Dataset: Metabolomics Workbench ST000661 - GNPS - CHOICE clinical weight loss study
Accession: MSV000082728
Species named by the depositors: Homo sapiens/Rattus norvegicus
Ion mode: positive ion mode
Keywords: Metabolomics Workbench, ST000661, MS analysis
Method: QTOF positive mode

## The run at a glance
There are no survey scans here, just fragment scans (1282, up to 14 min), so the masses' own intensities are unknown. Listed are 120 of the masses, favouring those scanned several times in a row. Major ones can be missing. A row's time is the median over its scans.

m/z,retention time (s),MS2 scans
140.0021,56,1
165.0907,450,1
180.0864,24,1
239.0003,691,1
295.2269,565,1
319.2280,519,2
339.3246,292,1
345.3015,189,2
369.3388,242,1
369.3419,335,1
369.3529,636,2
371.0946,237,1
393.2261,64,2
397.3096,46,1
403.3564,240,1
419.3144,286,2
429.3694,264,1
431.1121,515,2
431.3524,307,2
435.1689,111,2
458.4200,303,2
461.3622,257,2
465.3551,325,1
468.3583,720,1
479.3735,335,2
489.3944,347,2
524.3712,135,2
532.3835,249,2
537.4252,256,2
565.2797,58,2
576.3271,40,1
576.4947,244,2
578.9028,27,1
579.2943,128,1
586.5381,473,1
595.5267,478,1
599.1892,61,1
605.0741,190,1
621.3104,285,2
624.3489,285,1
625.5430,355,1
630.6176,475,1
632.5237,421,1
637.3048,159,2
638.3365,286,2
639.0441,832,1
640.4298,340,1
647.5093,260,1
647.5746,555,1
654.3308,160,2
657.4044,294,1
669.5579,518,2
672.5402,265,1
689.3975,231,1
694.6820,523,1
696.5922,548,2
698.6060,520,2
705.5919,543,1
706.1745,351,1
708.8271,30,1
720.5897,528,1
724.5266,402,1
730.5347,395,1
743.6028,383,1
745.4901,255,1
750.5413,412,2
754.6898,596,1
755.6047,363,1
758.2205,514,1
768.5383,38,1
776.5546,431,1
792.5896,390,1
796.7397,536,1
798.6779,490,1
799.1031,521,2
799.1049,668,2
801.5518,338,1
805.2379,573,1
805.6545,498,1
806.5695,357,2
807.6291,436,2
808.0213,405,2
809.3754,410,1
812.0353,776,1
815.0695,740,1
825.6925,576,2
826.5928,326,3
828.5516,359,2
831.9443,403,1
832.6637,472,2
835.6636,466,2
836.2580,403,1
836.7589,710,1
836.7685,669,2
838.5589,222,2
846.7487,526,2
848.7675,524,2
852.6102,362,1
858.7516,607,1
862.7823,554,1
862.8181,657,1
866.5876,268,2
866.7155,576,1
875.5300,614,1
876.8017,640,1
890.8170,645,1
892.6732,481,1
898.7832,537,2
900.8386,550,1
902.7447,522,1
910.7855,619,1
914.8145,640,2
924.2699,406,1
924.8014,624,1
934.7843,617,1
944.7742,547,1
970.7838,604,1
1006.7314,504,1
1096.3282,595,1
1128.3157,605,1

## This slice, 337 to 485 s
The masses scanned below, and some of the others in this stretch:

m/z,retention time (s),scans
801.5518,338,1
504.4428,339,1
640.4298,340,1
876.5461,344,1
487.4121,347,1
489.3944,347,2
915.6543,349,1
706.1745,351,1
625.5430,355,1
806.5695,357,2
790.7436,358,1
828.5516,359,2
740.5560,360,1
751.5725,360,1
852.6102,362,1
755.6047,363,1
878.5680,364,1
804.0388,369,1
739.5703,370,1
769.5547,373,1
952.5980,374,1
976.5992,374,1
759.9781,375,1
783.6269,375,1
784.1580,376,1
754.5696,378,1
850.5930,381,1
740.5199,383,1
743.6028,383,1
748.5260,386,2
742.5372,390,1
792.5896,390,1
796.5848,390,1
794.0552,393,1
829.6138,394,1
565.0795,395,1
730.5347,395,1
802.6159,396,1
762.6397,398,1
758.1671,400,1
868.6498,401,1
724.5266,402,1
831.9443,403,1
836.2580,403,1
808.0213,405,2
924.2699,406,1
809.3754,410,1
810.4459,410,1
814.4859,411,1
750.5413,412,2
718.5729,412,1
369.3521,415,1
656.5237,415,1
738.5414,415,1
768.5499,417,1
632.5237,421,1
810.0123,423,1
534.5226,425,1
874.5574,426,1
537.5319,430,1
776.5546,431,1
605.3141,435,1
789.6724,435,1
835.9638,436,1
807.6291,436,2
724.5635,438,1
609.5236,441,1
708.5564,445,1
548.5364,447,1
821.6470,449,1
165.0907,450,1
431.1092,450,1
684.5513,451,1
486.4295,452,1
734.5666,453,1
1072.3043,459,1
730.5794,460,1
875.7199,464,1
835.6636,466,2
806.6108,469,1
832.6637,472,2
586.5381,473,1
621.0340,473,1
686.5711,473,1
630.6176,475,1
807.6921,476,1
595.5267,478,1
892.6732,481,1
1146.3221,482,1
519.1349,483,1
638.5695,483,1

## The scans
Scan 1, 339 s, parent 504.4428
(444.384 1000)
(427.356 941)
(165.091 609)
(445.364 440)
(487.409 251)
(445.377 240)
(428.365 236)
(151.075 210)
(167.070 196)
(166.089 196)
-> Best ion formula, uncertain: C32H58NO3+. This scan alone may not settle the call. Estimated probability 0.73.
Annotated peaks:
- m/z 444.384 C29H50NO2+
- m/z 428.365 C29H48O2+•
- m/z 427.356 C29H47O2+
- m/z 167.070 C9H11O3+
- m/z 165.091 C10H13O2+
- m/z 151.075 C9H11O2+

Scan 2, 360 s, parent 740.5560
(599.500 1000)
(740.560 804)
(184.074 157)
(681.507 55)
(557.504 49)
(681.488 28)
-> The ion is C42H79NO7P+. Estimated probability 0.91.
Annotated peaks:
- m/z 740.560 C42H79NO7P+ (precursor)
- m/z 557.504 C34H70O3P+
- m/z 184.074 C5H15NO4P+

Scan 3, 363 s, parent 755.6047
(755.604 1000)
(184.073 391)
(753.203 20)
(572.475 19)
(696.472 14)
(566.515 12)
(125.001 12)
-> Fragments are those of a sphingomyelin. Mass fits SM 38:3;O2, C43H83N2O6P, as [M+H]+. Sum composition; the individual chains are not resolved.
Annotated peaks:
- m/z 755.604 C43H84N2O6P+ (precursor)
- m/z 184.073 C5H15NO4P+

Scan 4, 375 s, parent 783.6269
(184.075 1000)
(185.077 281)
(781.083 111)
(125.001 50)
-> Tentatively the lipid SM 40:4;O2 (C45H85N2O6P, [M+H]+). The selected precursor is its M+2 isotope peak. Estimated probability 0.64.

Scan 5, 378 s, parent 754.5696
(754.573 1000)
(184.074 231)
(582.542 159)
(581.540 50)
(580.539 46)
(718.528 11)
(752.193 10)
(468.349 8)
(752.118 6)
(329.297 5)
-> Best ion formula, uncertain: C43H81NO7P+. Estimated probability 0.62.
Annotated peaks:
- m/z 754.573 C43H81NO7P+ (precursor)
- m/z 184.074 C5H15NO4P+

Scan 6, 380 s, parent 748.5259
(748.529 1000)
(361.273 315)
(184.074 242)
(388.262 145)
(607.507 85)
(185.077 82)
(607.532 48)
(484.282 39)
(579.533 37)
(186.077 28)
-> The ion is C43H75NO7P+. Estimated probability 0.99. Class: Glycerophospholipids.
Annotated peaks:
- m/z 748.529 C43H75NO7P+ (precursor)
- m/z 579.533 C37H71O4+
- m/z 484.282 C25H43NO6P+
- m/z 361.273 C23H37O3+
- m/z 184.074 C5H15NO4P+

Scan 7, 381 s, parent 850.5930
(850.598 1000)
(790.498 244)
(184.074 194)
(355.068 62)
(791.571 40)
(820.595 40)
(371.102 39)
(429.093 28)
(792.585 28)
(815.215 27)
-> Best ion formula, uncertain: C48H85NO9P+.

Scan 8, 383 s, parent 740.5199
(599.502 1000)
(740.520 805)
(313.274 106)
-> Level 3: PE 36:4 | C41H74NO8P | [M+H]+.
Annotated peaks:
- m/z 740.520 C41H75NO8P+ (precursor)
- m/z 599.502 C39H67O4+
- m/z 313.274 C19H37O3+

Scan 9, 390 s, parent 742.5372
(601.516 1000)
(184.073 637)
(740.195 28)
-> The ion is C41H77NO8P+. Estimated probability 0.98. Class: Glycerophospholipids.
Annotated peaks:
- m/z 184.073 C5H15NO4P+

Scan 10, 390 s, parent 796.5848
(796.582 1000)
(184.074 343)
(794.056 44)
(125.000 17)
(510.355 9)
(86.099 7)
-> The ion is C45H83NO8P+. Estimated probability 0.94.
Annotated peaks:
- m/z 796.582 C45H83NO8P+ (precursor)
- m/z 184.074 C5H15NO4P+
- m/z 125.000 C2H6O4P+

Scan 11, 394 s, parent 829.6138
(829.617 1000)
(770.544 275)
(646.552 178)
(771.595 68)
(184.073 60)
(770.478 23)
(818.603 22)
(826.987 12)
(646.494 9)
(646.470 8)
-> Probably SM 42:5;O2, C47H87N2O6P, as [M+Na]+. Estimated probability 0.84.
Annotated peaks:
- m/z 829.617 C47H87N2NaO6P+ (precursor)
- m/z 770.544 C44H78NNaO6P+

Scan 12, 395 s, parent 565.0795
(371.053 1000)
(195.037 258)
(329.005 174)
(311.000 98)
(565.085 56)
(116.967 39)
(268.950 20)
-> Formula candidates: C27H22N2O8PS+ 0.09.

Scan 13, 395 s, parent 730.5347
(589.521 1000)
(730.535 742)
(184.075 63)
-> Best ion formula, uncertain: C40H77NO8P+. Estimated probability 0.68. Class: Glycerophospholipids.
Annotated peaks:
- m/z 730.535 C40H77NO8P+ (precursor)
- m/z 589.521 C38H69O4+
- m/z 184.075 C12H10NO+

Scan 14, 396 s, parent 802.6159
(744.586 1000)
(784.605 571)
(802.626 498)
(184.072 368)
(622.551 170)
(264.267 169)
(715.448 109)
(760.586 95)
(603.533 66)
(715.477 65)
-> Losses from the precursor: H2O to 784.605, C6H12O6 to 622.551.

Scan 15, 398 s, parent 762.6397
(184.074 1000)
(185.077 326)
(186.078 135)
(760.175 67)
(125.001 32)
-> Level 3: PC O-35:0 | C43H88NO7P | [M+H]+. Only the total of carbons and double bonds is known.
Annotated peaks:
- m/z 184.074 C5H15NO4P+

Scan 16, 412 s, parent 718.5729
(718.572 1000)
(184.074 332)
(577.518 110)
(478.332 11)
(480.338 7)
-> ether phosphatidylcholine; PC O-32:1; C40H80NO7P; [M+H]+.
Annotated peaks:
- m/z 718.572 C40H81NO7P+ (precursor)
- m/z 577.518 C37H69O4+
- m/z 184.074 C5H15NO4P+

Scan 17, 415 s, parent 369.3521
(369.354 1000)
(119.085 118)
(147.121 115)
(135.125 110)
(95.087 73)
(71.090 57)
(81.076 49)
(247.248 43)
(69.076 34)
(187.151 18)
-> Best ion formula, uncertain: C27H45+.

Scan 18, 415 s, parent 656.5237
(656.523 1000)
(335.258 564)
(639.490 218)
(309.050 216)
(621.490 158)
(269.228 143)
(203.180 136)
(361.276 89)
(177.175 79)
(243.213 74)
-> The ion is C41H70NO5+. Estimated probability 0.99.
Annotated peaks:
- m/z 656.523 C41H70NO5+ (precursor)
- m/z 621.490 C41H65O4+
- m/z 361.276 C23H37O3+
- m/z 335.258 C21H35O3+
- m/z 269.228 C20H29+
- m/z 243.213 C18H27+
- m/z 203.180 C15H23+

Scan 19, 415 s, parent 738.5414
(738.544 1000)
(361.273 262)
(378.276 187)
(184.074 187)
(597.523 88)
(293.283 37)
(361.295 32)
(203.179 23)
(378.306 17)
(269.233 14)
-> The ion is C42H77NO7P+. Estimated probability 1.00.
Annotated peaks:
- m/z 738.544 C42H77NO7P+ (precursor)
- m/z 597.523 C40H69O3+
- m/z 378.276 C19H41NO4P+
- m/z 361.273 C23H37O3+
- m/z 293.283 C20H37O+
- m/z 203.179 C15H23+
- m/z 184.074 C5H15NO4P+

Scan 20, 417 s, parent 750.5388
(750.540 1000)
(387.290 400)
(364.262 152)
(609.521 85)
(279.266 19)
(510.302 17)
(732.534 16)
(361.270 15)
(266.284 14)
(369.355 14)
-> C43H77NO7P+; most likely C43H76NO7P as [M+H]+. No structure assigned. Estimated probability 0.98.
Annotated peaks:
- m/z 750.540 C43H77NO7P+ (precursor)
- m/z 732.534 C43H75NO6P+
- m/z 510.302 C27H45NO6P+
- m/z 387.290 C25H39O3+

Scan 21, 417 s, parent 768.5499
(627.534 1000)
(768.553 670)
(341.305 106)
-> Best ion formula, uncertain: C43H79NO8P+. Estimated probability 0.85.
Annotated peaks:
- m/z 768.553 C43H79NO8P+ (precursor)
- m/z 627.534 C41H71O4+
- m/z 341.305 C21H41O3+

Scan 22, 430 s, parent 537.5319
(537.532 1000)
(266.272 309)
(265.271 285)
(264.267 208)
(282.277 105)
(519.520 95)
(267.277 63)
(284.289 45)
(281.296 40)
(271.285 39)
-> Best ion formula, uncertain: C34H69N2O2+.

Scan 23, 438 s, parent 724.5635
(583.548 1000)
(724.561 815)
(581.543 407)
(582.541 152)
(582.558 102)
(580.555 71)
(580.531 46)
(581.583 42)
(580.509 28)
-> Formula candidates: C42H79NO6P+ 0.41. Losses from the precursor: C2H8NO4P to 583.548.

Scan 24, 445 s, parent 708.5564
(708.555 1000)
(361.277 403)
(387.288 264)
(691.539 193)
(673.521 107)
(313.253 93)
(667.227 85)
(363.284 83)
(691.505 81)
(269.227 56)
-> [M+NH4]+ of DG 20:4_22:5, C45H70O5 (rule-based lipid annotation).
Annotated peaks:
- m/z 708.555 C45H74NO5+ (precursor)
- m/z 673.521 C45H69O4+
- m/z 387.288 C25H39O3+
- m/z 361.277 C23H37O3+
- m/z 313.253 C22H33O+
- m/z 269.227 C20H29+

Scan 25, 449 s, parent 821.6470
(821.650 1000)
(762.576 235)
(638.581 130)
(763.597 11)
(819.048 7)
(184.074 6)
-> C46H91N2NaO6P+; most likely C46H91N2O6P as [M+Na]+. No structure assigned. Estimated probability 0.98.
Annotated peaks:
- m/z 821.650 C46H91N2NaO6P+ (precursor)
- m/z 763.597 C44H85NaO6P+
- m/z 762.576 C43H82NNaO6P+

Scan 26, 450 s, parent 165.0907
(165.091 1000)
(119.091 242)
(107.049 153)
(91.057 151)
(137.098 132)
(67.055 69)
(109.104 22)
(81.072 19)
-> The ion is C10H13O2+. This scan alone may not settle the call.

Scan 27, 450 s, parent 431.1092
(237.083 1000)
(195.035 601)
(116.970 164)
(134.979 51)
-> Formula candidates: C21H23N2O4S2+ 0.10.

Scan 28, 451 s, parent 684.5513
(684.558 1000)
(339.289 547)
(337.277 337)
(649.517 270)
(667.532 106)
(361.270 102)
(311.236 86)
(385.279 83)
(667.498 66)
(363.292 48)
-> The ion is C43H74NO5+. Estimated probability 1.00. Class: Glycerolipids.
Annotated peaks:
- m/z 684.558 C43H74NO5+ (precursor)
- m/z 667.532 C43H71O5+
- m/z 649.517 C43H69O4+
- m/z 363.292 C23H39O3+
- m/z 339.289 C21H39O3+
- m/z 337.277 C24H35N+•
- m/z 311.236 C22H31O+

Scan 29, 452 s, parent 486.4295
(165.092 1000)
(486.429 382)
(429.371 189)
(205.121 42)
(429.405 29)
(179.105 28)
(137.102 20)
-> The ion is C32H56NO2+. Estimated probability 1.00.
Annotated peaks:
- m/z 486.429 C32H56NO2+ (precursor)
- m/z 429.371 C29H49O2+
- m/z 205.121 C13H17O2+
- m/z 165.092 C10H13O2+

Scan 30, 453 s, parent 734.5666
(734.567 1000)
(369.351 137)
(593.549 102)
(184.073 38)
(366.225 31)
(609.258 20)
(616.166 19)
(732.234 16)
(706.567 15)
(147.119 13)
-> Formula only (level 4): ion C40H81NO8P+; adduct uncertain.
Annotated peaks:
- m/z 734.567 C40H81NO8P+ (precursor)
- m/z 593.549 C38H73O4+
- m/z 369.351 C27H45+
- m/z 184.073 C5H15NO4P+

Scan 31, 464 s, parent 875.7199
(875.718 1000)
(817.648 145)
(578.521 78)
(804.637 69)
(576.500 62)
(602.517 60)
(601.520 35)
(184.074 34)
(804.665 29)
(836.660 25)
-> Best ion formula, uncertain: C49H100N2O8P+. Estimated probability 0.60.
Annotated peaks:
- m/z 875.718 C49H100N2O8P+ (precursor)
- m/z 817.648 C45H90N2O8P+
- m/z 804.665 C49H91NO5P+
- m/z 184.074 C5H15NO4P+

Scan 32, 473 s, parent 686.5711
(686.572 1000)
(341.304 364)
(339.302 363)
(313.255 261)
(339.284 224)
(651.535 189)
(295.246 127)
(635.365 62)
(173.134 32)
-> C43H76NO5+; most likely C43H72O5 as [M+NH4]+. No structure assigned. Estimated probability 0.82. Class: Glycerolipids.
Annotated peaks:
- m/z 686.572 C43H76NO5+ (precursor)
- m/z 651.535 C43H71O4+
- m/z 341.304 C21H41O3+
- m/z 313.255 C22H33O+
- m/z 173.134 C13H17+

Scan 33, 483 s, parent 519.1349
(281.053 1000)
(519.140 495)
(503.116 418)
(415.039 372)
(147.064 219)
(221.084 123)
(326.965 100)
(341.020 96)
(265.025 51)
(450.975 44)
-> Reads as siloxane background ion. Estimated probability 0.95.

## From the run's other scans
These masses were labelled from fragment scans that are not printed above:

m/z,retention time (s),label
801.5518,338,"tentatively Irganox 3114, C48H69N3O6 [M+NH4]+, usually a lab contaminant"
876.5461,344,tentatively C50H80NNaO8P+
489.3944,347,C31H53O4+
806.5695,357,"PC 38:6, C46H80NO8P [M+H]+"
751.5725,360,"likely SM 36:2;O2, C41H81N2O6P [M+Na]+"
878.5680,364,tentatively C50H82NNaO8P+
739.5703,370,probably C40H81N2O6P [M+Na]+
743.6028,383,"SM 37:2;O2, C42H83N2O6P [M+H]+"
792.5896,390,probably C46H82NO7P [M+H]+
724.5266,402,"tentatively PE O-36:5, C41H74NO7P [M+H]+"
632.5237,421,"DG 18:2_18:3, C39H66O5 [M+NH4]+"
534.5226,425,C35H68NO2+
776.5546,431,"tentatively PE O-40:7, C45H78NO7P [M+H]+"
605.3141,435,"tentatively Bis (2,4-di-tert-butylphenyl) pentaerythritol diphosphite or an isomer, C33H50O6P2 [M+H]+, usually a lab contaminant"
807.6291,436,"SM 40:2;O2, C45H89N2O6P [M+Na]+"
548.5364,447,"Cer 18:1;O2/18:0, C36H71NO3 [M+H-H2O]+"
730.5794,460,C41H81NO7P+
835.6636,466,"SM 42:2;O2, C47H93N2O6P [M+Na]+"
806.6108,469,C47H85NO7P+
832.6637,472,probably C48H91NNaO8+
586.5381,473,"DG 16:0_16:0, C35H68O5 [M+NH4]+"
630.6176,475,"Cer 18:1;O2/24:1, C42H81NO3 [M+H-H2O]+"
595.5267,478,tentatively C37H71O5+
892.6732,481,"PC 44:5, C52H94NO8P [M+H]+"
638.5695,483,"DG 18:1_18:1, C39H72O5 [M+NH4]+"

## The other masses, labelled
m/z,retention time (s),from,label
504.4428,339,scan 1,tentatively C32H58NO3+
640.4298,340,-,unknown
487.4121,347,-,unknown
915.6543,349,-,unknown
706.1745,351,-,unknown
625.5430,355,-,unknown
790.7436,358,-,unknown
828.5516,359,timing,probably [M+Na]+ of the molecule that gives 806.5695 (PC 38:6)
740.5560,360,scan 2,C42H79NO7P+
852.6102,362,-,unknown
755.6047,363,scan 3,"SM 38:3;O2, C43H83N2O6P [M+H]+"
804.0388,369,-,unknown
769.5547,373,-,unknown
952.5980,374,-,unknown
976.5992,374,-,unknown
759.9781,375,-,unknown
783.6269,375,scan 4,perhaps an isotope peak of C45H86N2O6P+
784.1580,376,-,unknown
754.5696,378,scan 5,tentatively C43H81NO7P+
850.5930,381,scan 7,tentatively C48H85NO9P+
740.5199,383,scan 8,"PE 36:4, C41H74NO8P [M+H]+"
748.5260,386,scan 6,C43H75NO7P+
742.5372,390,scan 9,C41H77NO8P+
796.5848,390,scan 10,C45H83NO8P+
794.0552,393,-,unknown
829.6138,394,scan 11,"likely SM 42:5;O2, C47H87N2O6P [M+Na]+"
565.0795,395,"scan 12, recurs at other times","unknown (perhaps background, or a peak's tail)"
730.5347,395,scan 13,tentatively C40H77NO8P+
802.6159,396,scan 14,unknown
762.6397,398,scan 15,"PC O-35:0, C43H88NO7P [M+H]+"
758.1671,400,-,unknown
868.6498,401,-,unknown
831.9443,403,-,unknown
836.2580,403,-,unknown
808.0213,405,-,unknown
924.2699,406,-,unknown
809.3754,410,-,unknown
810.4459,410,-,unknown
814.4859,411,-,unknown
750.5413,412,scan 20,probably C43H76NO7P [M+H]+
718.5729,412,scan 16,"PC O-32:1, C40H80NO7P [M+H]+"
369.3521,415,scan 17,tentatively C27H45+
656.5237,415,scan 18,C41H70NO5+
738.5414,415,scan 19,C42H77NO7P+
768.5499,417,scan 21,tentatively C43H79NO8P+
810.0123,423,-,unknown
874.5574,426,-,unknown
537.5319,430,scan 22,tentatively C34H69N2O2+
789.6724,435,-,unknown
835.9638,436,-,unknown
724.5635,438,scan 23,unknown
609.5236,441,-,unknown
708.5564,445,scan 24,"DG 20:4_22:5, C45H70O5 [M+NH4]+"
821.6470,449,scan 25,probably C46H91N2O6P [M+Na]+
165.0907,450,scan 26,probably C10H13O2+
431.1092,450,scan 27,unknown
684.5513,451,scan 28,C43H74NO5+
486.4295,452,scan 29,C32H56NO2+
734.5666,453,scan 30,C40H81NO8P+
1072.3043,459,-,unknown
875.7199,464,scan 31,tentatively C49H100N2O8P+
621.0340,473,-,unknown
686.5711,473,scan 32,probably C43H72O5 [M+NH4]+
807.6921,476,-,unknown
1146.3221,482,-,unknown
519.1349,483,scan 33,probably a siloxane background ion

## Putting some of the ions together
- At 357 s, 2 masses probably come from one molecule, PC 38:6 (C46H80NO8P): 806.5695 [M+H]+ and 828.5516 [M+Na]+.